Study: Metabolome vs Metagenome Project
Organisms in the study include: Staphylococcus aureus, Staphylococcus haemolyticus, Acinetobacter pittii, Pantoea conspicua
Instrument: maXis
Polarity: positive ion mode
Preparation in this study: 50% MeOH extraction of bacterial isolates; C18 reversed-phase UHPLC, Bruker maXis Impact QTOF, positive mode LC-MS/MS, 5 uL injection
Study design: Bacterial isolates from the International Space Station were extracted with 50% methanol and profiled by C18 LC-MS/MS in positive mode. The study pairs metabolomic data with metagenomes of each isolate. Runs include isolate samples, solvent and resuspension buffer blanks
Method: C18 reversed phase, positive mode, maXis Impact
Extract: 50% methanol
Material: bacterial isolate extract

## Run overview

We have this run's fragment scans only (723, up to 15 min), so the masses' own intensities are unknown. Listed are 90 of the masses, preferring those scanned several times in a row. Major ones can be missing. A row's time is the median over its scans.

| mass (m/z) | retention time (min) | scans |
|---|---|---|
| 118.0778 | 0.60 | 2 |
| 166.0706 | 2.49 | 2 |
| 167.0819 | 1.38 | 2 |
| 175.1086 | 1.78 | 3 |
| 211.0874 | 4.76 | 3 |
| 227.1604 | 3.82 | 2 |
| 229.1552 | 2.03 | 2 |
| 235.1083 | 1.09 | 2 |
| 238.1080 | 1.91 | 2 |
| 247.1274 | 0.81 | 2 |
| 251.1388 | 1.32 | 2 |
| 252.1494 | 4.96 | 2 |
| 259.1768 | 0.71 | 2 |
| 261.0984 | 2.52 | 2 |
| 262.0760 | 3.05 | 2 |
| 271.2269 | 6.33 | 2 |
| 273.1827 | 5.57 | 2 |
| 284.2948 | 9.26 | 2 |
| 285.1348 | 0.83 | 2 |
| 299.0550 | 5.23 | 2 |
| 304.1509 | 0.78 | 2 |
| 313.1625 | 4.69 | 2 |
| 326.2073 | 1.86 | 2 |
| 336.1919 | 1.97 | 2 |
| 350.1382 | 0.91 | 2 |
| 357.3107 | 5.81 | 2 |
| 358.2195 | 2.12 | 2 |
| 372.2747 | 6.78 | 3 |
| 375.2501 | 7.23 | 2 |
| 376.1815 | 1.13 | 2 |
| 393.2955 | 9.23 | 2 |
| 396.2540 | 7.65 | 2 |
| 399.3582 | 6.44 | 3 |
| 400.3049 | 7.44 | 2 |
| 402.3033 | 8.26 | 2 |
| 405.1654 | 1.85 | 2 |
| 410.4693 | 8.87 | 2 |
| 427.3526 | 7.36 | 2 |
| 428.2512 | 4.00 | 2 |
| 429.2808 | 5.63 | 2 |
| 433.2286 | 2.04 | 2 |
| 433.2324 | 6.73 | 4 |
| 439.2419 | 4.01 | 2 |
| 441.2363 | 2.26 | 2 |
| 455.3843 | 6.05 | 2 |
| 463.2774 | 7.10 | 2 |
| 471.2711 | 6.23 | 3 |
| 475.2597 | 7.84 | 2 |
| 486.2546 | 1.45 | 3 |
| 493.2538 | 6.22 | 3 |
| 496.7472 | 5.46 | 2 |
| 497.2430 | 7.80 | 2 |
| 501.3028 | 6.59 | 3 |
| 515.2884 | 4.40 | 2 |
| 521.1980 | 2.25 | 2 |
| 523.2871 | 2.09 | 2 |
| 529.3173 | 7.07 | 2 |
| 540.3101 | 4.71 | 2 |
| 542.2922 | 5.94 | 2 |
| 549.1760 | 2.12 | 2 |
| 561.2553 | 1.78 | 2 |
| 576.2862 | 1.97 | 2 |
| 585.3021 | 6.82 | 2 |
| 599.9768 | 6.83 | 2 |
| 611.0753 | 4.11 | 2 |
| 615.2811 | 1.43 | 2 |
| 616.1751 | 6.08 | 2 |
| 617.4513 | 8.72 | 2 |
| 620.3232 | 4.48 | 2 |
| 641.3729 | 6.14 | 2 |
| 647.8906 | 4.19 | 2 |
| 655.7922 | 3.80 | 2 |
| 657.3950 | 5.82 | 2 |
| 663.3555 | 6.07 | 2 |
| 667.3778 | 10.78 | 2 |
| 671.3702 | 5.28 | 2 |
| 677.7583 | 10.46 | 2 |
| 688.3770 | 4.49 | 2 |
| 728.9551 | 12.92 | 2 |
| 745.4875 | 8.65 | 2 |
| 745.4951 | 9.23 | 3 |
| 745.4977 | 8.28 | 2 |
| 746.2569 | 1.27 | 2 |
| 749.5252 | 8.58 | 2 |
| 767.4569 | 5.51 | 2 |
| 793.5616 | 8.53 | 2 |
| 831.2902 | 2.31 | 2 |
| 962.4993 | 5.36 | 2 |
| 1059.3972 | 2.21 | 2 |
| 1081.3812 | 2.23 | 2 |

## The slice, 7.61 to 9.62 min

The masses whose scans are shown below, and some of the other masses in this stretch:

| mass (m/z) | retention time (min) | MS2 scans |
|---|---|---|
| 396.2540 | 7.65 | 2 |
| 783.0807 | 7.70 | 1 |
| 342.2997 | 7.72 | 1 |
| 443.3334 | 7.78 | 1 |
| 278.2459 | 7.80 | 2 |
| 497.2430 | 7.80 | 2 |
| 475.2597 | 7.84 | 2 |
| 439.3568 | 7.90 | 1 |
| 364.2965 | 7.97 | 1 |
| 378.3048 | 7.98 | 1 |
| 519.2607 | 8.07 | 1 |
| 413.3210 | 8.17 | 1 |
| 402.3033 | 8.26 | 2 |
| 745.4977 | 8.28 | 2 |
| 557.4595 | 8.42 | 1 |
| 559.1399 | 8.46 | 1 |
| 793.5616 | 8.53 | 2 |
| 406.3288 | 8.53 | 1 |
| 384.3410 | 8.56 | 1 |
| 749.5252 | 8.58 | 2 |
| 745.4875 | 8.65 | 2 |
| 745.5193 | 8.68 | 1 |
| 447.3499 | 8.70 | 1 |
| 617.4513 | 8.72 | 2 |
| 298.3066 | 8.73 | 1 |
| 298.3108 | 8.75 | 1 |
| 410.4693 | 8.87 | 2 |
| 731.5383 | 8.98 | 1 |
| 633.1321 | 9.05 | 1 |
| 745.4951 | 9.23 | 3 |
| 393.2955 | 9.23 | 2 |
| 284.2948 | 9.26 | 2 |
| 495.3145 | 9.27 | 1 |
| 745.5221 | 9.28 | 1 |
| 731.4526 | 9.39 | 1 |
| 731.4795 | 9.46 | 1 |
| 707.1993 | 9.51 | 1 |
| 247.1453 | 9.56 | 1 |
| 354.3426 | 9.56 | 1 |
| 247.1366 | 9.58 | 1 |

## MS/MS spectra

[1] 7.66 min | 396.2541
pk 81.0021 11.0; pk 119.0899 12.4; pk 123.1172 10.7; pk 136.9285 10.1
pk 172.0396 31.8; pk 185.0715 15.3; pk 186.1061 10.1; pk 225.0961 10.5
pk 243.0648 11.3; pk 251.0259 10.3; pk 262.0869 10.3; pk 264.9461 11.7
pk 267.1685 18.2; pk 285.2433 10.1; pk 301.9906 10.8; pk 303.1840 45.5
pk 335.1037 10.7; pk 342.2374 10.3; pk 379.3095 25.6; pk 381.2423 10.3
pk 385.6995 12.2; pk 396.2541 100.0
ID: Best ion formula, uncertain: C25H34NO3+.

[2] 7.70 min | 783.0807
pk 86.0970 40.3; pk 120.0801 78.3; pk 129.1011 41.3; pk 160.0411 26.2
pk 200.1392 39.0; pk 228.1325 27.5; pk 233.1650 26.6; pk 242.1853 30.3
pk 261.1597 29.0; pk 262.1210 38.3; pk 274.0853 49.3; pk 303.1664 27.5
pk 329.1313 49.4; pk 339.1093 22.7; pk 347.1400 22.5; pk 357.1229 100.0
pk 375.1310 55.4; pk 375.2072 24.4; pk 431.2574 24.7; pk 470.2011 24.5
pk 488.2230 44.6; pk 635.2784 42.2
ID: Low-mass fragments fit 120.0801 C8H10N+, 86.0970 C5H12N+.

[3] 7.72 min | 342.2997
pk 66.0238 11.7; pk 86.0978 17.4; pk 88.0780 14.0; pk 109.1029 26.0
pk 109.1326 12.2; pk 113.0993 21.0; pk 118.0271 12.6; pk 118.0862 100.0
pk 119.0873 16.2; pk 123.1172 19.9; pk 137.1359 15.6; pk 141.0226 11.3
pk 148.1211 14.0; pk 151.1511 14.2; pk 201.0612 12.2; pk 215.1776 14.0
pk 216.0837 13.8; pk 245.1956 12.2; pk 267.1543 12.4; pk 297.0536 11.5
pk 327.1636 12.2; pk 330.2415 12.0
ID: Best ion formula, uncertain: C20H40NO3+. Much of the strong signal is not assigned to this ion.

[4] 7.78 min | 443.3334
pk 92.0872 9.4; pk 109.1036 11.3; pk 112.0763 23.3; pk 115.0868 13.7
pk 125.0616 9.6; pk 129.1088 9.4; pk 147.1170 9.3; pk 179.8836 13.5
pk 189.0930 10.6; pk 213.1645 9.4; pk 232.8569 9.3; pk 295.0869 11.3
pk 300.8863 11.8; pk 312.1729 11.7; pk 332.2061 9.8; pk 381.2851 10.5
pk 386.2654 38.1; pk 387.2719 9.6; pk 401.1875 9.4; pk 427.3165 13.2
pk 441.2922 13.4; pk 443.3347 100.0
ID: Neutral losses: C4H8 to 387.2719. Low-mass fragments fit 147.1170 C11H15+, 115.0868 C5H11N2O+, 112.0763 C6H10NO+.

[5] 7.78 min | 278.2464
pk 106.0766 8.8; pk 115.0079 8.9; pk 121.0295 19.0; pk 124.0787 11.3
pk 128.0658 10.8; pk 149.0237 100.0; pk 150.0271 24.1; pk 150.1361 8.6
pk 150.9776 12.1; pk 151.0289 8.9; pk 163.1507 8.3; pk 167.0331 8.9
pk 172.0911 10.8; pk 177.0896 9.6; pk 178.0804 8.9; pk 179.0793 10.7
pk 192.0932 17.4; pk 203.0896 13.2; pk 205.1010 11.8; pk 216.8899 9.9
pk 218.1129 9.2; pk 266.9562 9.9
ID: Best ion formula, uncertain: C16H33NNaO+. This ion alone may not settle the call. Much of the strong signal is not assigned to this ion.

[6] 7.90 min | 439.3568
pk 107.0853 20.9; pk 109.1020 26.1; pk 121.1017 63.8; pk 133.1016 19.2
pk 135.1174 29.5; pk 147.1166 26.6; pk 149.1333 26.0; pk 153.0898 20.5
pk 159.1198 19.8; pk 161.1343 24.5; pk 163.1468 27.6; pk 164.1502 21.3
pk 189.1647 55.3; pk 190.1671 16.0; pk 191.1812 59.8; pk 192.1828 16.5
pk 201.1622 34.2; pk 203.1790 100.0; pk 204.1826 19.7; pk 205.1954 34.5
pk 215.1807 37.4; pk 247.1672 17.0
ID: Ion formula C30H47O2+; adduct and structure open. Estimated probability 1.00. Likely class: Prenol lipids.
Peaks: 107.0853 C8H11+; 109.1020 C8H13+; 121.1017 C9H13+; 133.1016 C10H13+; 135.1174 C10H15+; 147.1166 C11H15+; 153.0898 C9H13O2+; 189.1647 C14H21+; 203.1790 C15H23+; 205.1954 C15H25+

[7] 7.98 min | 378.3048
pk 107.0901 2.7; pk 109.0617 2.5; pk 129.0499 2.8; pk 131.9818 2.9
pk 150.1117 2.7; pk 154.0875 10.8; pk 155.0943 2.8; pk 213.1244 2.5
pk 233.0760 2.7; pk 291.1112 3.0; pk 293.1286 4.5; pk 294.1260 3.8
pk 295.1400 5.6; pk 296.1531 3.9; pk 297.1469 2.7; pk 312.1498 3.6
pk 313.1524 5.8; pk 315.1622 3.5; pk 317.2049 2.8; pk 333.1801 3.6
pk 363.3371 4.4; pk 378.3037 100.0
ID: Low-mass fragments fit 150.1117 C6H16NO3+.

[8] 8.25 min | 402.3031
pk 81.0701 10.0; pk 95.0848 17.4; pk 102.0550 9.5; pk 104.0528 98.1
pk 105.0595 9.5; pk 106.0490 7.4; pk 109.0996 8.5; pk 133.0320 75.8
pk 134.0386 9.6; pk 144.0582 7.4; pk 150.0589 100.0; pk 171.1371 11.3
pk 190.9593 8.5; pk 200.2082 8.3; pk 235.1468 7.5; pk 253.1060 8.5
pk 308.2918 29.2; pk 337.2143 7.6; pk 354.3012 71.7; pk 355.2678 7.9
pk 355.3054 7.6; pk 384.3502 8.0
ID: C22H44NO3S+; most likely C22H43NO3S as [M+H]+. No structure assigned. Estimated probability 0.95. Likely class: Carboxylic acids and derivatives.
Peaks: 81.0701 C6H9+; 95.0848 C7H11+; 102.0550 C4H8NO2+; 104.0528 C4H10NS+; 106.0490 C3H8NO3+; 133.0320 C5H9O2S+; 150.0589 C5H12NO2S+; 171.1371 C10H19O2+; 354.3012 C21H40NO3+; 355.2678 C21H39O2S+

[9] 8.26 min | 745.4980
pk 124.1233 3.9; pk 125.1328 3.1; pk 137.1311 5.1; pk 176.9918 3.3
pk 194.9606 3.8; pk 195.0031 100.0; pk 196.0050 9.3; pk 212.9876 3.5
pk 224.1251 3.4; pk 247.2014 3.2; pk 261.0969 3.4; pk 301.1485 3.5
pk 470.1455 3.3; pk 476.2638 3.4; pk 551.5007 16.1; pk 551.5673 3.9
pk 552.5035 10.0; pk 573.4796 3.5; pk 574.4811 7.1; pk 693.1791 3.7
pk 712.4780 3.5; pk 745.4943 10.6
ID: Best ion formula, uncertain: C38H75NaO10P+.
Peaks: 195.0031 C3H9NaO6P+; 745.4943 C38H75NaO10P+ precursor

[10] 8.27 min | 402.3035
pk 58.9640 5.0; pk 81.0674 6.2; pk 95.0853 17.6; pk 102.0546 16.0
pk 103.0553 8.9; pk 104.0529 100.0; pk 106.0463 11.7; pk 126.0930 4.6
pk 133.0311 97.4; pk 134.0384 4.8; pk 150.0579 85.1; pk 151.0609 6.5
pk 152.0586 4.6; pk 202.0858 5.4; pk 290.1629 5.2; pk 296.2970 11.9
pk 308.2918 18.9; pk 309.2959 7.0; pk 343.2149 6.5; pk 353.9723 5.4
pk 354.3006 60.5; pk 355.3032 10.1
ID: C22H44NO3S+; most likely C22H43NO3S as [M+H]+. No structure assigned. Estimated probability 0.97. Likely class: Carboxylic acids and derivatives.
Peaks: 95.0853 C7H11+; 102.0546 C4H8NO2+; 104.0529 C4H10NS+; 133.0311 C5H9O2S+; 150.0579 C5H12NO2S+; 354.3006 C21H40NO3+

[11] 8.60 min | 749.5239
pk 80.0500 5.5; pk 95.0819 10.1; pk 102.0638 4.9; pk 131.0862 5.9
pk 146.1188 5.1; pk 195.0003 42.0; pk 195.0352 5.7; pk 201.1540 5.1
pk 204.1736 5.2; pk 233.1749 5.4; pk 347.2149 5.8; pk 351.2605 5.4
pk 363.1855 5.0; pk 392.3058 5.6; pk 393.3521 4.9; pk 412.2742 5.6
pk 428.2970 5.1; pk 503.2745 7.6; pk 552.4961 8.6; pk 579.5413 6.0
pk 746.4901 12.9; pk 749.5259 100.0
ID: Low-mass fragments fit 131.0862 C10H11+, 80.0500 C5H6N+.

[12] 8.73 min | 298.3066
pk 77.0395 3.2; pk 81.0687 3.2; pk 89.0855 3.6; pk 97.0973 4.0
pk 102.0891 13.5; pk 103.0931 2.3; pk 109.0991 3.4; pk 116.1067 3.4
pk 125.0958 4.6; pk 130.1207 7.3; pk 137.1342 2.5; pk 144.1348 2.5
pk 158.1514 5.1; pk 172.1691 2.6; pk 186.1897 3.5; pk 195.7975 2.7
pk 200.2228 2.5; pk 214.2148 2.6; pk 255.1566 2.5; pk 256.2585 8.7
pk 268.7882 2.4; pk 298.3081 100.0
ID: Neutral losses: C3H6 to 256.2585.

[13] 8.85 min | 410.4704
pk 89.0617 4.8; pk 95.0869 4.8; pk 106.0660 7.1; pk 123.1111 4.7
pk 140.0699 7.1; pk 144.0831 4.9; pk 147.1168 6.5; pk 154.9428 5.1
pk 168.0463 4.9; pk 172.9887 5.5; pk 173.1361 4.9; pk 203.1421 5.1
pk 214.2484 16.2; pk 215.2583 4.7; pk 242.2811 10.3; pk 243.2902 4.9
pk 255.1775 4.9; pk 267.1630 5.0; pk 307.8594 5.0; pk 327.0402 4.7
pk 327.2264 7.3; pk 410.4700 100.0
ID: Best ion formula, uncertain: C28H60N+. This scan alone may not settle the call.

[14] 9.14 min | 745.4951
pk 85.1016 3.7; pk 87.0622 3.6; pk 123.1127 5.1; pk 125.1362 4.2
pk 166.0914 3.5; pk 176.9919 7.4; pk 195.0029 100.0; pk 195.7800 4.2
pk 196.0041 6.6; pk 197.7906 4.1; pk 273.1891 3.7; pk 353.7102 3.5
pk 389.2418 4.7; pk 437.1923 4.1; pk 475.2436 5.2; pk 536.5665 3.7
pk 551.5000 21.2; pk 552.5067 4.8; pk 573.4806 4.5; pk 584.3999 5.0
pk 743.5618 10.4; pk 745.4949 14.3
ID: Best ion formula, uncertain: C38H75NaO10P+. This scan alone may not settle the call. Estimated probability 0.65.
Peaks: 176.9919 C3H7NaO5P+; 195.0029 C3H9NaO6P+; 389.2418 C18H39NaO5P+; 475.2436 C21H41NaO8P+; 745.4949 C38H75NaO10P+ precursor

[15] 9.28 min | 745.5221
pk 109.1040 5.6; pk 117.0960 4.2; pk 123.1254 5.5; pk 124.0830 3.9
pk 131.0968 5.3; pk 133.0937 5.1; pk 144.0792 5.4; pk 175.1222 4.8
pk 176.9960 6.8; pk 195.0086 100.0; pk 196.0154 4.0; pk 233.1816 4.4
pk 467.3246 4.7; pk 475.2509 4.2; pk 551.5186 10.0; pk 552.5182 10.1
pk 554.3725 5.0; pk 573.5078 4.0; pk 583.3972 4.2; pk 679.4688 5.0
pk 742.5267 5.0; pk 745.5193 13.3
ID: Best ion formula, uncertain: C40H75NO9P+. What was isolated is the M+1 isotope of that ion. Estimated probability 0.61.

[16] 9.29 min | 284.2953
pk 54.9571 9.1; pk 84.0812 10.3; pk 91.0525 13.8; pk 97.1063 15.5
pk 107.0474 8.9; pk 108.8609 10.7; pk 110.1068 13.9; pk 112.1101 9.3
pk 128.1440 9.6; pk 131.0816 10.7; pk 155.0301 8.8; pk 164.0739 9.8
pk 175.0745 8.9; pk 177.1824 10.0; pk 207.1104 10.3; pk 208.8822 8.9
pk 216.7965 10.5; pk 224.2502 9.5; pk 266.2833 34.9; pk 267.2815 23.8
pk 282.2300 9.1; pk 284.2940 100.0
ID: Ion formula C18H38NO+; adduct and structure open.

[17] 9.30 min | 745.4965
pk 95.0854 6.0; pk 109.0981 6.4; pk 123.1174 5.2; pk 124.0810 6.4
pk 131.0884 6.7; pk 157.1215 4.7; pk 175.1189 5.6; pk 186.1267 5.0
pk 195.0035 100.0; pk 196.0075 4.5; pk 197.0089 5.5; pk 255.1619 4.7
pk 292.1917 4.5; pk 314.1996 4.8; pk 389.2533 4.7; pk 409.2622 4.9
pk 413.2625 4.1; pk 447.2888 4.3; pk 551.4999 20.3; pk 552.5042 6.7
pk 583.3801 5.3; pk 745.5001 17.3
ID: Best ion formula, uncertain: C38H75NaO10P+.
Peaks: 95.0854 C7H11+; 123.1174 C9H15+; 157.1215 C9H17O2+; 195.0035 C3H9NaO6P+; 389.2533 C20H37O7+; 447.2888 C23H44O6P+; 745.5001 C38H75NaO10P+ precursor

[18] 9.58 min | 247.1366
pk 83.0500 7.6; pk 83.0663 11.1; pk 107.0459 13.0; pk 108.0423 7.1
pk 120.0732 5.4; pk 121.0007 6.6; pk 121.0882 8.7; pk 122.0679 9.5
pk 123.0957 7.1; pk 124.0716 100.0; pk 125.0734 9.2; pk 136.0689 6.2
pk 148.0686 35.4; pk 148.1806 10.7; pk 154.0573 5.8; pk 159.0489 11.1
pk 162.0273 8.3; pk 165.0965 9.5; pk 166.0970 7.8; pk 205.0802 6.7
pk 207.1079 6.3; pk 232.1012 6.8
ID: The ion at 124.0716 would be the monomer if this is a proton-bound dimer. Low-mass fragments fit 83.0500 C5H7O+.

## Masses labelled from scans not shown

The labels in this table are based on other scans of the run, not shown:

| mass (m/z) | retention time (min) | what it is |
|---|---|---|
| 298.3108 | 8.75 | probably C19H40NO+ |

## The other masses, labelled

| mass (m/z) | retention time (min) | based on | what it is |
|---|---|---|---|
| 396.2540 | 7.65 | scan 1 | tentatively C25H34NO3+ |
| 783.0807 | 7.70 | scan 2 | unknown |
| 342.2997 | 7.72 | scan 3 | tentatively C20H40NO3+ (the spectrum may be mixed) |
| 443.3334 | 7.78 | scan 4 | unknown |
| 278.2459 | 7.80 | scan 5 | tentatively C16H33NNaO+ (the spectrum may be mixed) |
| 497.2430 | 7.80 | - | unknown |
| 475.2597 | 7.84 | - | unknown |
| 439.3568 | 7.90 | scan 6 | C30H47O2+ |
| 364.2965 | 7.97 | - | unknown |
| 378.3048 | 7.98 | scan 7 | unknown |
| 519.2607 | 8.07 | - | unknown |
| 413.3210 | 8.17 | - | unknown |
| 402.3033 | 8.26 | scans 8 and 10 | probably C22H43NO3S [M+H]+ |
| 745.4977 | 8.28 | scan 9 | tentatively C38H75NaO10P+ |
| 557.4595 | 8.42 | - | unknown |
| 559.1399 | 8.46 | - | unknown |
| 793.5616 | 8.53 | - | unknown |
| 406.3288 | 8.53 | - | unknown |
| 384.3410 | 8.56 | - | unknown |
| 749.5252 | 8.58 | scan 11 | unknown |
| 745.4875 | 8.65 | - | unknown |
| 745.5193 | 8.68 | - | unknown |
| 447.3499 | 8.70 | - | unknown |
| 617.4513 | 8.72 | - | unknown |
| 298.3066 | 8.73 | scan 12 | unknown |
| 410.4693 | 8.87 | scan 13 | tentatively C28H60N+ |
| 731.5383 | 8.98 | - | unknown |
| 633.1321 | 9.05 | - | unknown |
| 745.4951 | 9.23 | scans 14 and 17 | tentatively C38H75NaO10P+ |
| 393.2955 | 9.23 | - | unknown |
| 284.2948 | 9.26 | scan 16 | probably C18H38NO+ |
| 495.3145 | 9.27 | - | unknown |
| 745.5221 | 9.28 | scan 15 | perhaps an isotope peak of C40H75NO9P+ |
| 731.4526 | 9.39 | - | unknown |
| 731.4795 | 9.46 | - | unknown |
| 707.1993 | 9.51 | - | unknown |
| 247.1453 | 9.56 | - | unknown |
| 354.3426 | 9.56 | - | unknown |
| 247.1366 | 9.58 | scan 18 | unknown |